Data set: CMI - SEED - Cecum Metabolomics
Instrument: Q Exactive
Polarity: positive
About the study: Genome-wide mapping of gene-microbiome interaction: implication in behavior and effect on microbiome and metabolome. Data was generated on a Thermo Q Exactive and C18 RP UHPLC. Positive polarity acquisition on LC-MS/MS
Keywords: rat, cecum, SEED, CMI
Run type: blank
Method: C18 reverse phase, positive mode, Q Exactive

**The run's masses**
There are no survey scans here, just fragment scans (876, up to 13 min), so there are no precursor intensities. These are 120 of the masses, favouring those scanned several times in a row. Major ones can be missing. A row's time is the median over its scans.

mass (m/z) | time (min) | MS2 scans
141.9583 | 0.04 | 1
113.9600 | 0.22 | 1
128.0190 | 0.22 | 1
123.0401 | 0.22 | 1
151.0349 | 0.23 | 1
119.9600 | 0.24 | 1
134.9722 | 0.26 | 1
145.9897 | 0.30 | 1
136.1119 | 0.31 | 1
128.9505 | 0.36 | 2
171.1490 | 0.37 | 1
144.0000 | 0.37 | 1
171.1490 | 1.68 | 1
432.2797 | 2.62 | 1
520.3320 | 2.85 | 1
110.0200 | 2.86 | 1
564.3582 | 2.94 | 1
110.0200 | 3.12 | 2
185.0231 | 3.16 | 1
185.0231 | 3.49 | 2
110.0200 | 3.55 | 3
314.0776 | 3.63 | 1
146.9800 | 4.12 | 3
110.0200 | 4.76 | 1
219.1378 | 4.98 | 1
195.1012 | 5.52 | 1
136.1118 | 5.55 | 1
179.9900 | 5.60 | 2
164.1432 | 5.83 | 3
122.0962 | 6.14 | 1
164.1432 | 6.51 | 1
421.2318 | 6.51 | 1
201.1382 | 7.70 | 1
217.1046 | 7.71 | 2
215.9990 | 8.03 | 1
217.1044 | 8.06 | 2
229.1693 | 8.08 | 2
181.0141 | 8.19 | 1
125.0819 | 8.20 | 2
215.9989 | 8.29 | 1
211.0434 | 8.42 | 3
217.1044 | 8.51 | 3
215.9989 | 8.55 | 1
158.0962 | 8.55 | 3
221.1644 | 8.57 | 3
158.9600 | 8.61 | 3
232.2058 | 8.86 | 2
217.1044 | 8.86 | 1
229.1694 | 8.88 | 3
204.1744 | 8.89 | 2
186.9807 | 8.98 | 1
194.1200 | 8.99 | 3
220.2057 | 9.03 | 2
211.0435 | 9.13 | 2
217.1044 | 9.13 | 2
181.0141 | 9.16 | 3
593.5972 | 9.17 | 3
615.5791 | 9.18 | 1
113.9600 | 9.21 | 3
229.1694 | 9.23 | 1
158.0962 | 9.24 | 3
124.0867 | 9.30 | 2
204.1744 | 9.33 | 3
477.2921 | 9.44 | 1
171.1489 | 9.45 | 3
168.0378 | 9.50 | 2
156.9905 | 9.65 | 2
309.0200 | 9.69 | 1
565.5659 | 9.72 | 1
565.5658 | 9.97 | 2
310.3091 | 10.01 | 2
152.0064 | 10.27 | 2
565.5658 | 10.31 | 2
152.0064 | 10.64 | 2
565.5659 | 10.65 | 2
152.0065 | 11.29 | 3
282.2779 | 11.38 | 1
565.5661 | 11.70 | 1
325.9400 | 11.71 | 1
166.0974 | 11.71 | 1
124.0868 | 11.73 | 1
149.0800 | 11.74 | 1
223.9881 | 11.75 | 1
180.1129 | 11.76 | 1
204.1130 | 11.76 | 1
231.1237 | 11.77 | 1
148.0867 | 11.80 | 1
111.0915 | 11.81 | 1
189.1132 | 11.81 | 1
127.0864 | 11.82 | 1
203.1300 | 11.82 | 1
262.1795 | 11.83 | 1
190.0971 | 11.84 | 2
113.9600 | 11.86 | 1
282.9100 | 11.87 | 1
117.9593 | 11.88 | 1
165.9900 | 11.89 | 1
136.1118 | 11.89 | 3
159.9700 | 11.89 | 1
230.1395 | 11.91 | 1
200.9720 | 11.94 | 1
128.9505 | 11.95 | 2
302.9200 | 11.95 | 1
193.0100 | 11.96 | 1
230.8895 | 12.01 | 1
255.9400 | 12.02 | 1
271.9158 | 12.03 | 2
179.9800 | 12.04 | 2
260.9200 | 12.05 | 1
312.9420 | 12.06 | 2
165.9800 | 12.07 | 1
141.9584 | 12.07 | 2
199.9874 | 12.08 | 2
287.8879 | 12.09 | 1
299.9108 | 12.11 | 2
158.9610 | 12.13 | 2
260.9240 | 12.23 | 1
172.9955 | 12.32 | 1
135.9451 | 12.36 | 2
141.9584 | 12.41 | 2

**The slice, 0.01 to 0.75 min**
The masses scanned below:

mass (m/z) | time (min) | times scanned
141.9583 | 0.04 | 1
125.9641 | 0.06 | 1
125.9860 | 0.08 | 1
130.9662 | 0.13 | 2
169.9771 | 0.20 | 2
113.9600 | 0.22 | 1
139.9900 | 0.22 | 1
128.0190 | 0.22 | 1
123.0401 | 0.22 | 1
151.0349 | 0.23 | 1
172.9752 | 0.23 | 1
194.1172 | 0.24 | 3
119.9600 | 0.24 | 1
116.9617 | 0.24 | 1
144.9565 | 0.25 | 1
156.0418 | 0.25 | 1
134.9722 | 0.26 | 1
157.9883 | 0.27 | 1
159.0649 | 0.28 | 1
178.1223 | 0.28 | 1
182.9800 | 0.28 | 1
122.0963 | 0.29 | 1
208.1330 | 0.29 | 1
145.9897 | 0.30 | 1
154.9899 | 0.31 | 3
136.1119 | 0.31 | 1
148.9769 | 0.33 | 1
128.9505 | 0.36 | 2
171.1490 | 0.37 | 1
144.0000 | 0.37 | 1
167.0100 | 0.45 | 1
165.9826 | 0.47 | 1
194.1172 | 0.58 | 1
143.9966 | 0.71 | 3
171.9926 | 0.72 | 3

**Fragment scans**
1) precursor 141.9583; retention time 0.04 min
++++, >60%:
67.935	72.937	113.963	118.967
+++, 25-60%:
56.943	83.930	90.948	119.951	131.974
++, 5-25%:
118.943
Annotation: Likely inorganic or metal-containing ion.

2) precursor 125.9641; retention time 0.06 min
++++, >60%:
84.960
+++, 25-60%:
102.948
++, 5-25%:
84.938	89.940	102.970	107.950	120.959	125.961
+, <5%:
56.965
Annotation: Likely inorganic or metal-containing ion.

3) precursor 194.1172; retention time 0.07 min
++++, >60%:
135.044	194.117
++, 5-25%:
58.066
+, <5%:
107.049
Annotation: [M]+ of C11H16NO2; best candidate, uncertain: (4-carboxyphenyl)methyl-trimethylazanium, C[N+](C)(C)Cc1ccc(C(=O)O)cc1.
Annotated peaks: 194.117: C11H16NO2+ precursor; 135.044: C8H7O2+; 107.049: C7H7O+; 58.066: C3H8N+
Candidates for C11H16NO2 [M]+, with the chance of each: (4-carboxyphenyl)methyl-trimethylazanium, C[N+](C)(C)Cc1ccc(C(=O)O)cc1 (58%); (3-carboxyphenyl)methyl-trimethylazanium, C[N+](C)(C)Cc1cccc(C(=O)O)c1 (6%); none of these (36%)

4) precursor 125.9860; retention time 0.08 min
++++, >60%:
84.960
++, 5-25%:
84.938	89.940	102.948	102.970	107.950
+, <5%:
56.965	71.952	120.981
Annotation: Likely inorganic or metal-containing ion.

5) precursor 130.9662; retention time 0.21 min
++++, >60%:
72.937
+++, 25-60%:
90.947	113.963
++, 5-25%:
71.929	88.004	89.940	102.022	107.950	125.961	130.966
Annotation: Likely inorganic or metal-containing ion.

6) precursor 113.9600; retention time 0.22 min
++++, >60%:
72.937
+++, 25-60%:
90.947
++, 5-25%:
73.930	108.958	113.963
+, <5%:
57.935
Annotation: Likely inorganic or metal-containing ion.

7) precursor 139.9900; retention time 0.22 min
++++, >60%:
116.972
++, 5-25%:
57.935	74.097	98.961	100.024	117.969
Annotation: Likely inorganic or metal-containing ion.

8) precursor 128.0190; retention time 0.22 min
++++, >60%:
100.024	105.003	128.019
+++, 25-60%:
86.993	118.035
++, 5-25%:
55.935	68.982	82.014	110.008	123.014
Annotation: Reads as magnesium adduct ion (MgC3H6NO3+).

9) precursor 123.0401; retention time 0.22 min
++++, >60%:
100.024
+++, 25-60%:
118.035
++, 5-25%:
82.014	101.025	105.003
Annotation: Reads as magnesium adduct ion (MgC4H7N2O+).

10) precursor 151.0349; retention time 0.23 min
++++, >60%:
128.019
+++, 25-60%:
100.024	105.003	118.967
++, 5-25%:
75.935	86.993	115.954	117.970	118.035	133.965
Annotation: Reads as magnesium adduct ion (MgC5H7N2O2+). A better scan would help confirm this.

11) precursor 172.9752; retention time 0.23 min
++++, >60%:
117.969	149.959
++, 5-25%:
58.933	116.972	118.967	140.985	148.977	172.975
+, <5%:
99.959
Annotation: Likely inorganic or metal-containing ion.

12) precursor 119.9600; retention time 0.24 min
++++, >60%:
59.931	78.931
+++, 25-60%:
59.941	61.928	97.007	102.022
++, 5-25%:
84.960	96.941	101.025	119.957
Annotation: Likely inorganic or metal-containing ion.

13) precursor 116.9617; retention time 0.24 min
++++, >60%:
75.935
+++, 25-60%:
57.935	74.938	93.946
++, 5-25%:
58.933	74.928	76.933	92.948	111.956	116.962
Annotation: Likely inorganic or metal-containing ion.

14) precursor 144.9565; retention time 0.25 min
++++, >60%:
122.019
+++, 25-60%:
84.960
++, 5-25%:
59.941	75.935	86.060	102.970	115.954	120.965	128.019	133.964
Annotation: Likely inorganic or metal-containing ion.

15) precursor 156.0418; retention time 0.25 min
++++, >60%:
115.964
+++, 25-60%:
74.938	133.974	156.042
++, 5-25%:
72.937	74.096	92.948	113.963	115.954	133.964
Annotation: Likely inorganic or metal-containing ion.

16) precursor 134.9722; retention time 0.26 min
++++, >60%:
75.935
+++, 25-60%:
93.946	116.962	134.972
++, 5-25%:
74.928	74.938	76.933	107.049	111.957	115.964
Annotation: Likely inorganic or metal-containing ion.

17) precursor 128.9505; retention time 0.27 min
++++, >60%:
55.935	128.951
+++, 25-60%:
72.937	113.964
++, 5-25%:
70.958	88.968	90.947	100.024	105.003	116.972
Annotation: Likely inorganic or metal-containing ion.

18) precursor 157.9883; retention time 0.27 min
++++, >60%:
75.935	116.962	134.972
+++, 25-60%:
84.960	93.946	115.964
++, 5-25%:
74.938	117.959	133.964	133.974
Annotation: Likely inorganic or metal-containing ion.

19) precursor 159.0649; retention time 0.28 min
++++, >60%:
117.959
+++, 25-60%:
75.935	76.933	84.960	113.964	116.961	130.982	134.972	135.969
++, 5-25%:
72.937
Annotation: Likely inorganic or metal-containing ion.

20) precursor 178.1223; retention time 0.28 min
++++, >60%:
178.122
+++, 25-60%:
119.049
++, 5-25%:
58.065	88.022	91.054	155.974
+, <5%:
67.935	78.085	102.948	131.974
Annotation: Composition C11H16NO+; not identified further.
Annotated peaks: 178.122: C11H16NO+ precursor; 119.049: C8H7O+; 91.054: C7H7+; 58.065: C3H8N+
Candidates for C11H16NO [M]+, with the chance of each: trimethyl(phenacyl)azanium, C[N+](C)(C)CC(=O)c1ccccc1 (23%); (3-formylphenyl)methyl-trimethylazanium, C[N+](C)(C)Cc1cccc(C=O)c1 (18%); (2-formylphenyl)methyl-trimethylazanium, C[N+](C)(C)Cc1ccccc1C=O (17%); (4-formylphenyl)methyl-trimethylazanium, C[N+](C)(C)Cc1ccc(C=O)cc1 (4%); none of these (38%)

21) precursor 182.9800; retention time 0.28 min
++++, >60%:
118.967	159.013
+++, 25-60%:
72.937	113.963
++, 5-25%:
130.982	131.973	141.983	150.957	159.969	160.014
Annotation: Likely inorganic or metal-containing ion.

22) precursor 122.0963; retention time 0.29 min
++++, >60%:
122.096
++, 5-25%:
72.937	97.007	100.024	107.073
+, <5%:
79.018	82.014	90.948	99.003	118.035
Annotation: Best ion formula, uncertain: C8H12N+. A better scan would help confirm this.

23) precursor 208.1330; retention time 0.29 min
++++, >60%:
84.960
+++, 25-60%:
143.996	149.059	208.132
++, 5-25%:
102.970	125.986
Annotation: Composition C12H18NO2+; not identified further. A better scan would help confirm this. Some main peaks are unassigned, so the spectrum may be mixed.

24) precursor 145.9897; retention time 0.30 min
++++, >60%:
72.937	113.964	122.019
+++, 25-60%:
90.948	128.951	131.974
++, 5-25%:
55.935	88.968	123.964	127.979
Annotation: Likely inorganic or metal-containing ion.

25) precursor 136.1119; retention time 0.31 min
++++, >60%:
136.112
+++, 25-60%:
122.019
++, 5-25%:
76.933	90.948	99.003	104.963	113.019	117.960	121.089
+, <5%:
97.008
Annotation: Composition C9H14N+; not identified further.

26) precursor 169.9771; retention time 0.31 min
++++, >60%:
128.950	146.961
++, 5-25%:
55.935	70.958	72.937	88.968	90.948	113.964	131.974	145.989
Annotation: Likely inorganic or metal-containing ion.

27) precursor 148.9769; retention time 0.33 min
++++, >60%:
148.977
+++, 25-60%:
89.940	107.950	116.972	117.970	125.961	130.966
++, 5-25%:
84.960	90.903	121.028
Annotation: Likely inorganic or metal-containing ion.

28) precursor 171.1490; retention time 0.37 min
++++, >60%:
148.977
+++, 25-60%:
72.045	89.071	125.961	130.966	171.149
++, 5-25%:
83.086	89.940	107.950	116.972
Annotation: Best ion formula, uncertain: C9H19N2O+. Some main peaks are unassigned, so the spectrum may be mixed.

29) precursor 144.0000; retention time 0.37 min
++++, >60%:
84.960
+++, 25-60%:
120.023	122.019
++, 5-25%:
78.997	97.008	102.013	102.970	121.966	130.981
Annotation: Likely inorganic or metal-containing ion.

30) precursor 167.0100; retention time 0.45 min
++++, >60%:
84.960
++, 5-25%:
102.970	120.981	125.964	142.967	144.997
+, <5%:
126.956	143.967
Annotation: Likely inorganic or metal-containing ion.

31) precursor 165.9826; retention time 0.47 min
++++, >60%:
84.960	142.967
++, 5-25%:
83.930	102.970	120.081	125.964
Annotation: Likely inorganic or metal-containing ion.

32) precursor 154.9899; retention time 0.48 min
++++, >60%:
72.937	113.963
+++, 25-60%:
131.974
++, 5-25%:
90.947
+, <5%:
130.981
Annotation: Likely inorganic or metal-containing ion.

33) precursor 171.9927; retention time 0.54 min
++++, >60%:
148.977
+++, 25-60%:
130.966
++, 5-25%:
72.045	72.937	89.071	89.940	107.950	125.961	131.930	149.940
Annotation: Likely inorganic or metal-containing ion.

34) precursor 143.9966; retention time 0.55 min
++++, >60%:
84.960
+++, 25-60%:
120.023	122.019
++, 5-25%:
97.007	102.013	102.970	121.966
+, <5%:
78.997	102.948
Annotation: Likely inorganic or metal-containing ion. A better scan would help confirm this.

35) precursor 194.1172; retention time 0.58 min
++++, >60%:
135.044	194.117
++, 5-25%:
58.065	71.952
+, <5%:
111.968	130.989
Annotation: Ion C11H16NO2+, likely [M]+ of C11H16NO2; structure open.
Annotated peaks: 194.117: C11H16NO2+ precursor; 135.044: C8H7O2+; 58.065: C3H8N+
Candidates for C11H16NO2 [M]+, with the chance of each: (4-carboxyphenyl)methyl-trimethylazanium, C[N+](C)(C)Cc1ccc(C(=O)O)cc1 (48%); (3-carboxyphenyl)methyl-trimethylazanium, C[N+](C)(C)Cc1cccc(C(=O)O)c1 (3%); none of these (49%)

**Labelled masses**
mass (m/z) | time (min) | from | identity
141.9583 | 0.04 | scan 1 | probably an inorganic or metal-containing ion
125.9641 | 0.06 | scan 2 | probably an inorganic or metal-containing ion
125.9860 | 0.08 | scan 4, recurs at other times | probably an inorganic or metal-containing ion (perhaps background, or a peak's tail)
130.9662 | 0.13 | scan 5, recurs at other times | probably an inorganic or metal-containing ion (perhaps background, or a peak's tail)
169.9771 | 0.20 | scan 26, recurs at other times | probably an inorganic or metal-containing ion (perhaps background, or a peak's tail)
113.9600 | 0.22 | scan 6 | probably an inorganic or metal-containing ion
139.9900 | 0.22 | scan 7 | probably an inorganic or metal-containing ion
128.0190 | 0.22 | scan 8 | probably a magnesium adduct ion
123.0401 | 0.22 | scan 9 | probably a magnesium adduct ion
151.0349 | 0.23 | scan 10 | probably a magnesium adduct ion
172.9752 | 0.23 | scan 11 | probably an inorganic or metal-containing ion
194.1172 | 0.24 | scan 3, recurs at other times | tentatively (4-carboxyphenyl)methyl-trimethylazanium, C11H16NO2 [M]+, usually a lab contaminant (perhaps background, or a peak's tail)
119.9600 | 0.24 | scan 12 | probably an inorganic or metal-containing ion
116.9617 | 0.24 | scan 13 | probably an inorganic or metal-containing ion
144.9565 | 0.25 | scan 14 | probably an inorganic or metal-containing ion
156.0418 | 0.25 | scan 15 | probably an inorganic or metal-containing ion
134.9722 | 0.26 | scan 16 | probably an inorganic or metal-containing ion
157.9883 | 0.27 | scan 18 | probably an inorganic or metal-containing ion
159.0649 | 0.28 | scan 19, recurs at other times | probably an inorganic or metal-containing ion (perhaps background, or a peak's tail)
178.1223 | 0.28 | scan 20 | C11H16NO+
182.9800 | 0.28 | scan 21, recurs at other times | probably an inorganic or metal-containing ion (perhaps background, or a peak's tail)
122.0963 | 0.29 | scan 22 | tentatively C8H12N+
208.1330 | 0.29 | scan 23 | probably C12H18NO2+ (the spectrum may be mixed)
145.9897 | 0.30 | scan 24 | probably an inorganic or metal-containing ion
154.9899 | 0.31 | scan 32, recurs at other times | probably an inorganic or metal-containing ion (perhaps background, or a peak's tail)
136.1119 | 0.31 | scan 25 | probably C9H14N+
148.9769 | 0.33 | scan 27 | probably an inorganic or metal-containing ion
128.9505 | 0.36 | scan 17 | probably an inorganic or metal-containing ion
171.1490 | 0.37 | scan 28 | tentatively C9H19N2O+ (the spectrum may be mixed)
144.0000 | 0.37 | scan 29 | probably an inorganic or metal-containing ion
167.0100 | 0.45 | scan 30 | probably an inorganic or metal-containing ion
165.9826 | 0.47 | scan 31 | probably an inorganic or metal-containing ion
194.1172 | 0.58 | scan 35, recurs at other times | probably C11H16NO2 [M]+ (perhaps background, or a peak's tail)
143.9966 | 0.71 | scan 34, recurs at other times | probably an inorganic or metal-containing ion (perhaps background, or a peak's tail)
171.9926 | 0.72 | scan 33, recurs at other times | probably an inorganic or metal-containing ion (perhaps background, or a peak's tail)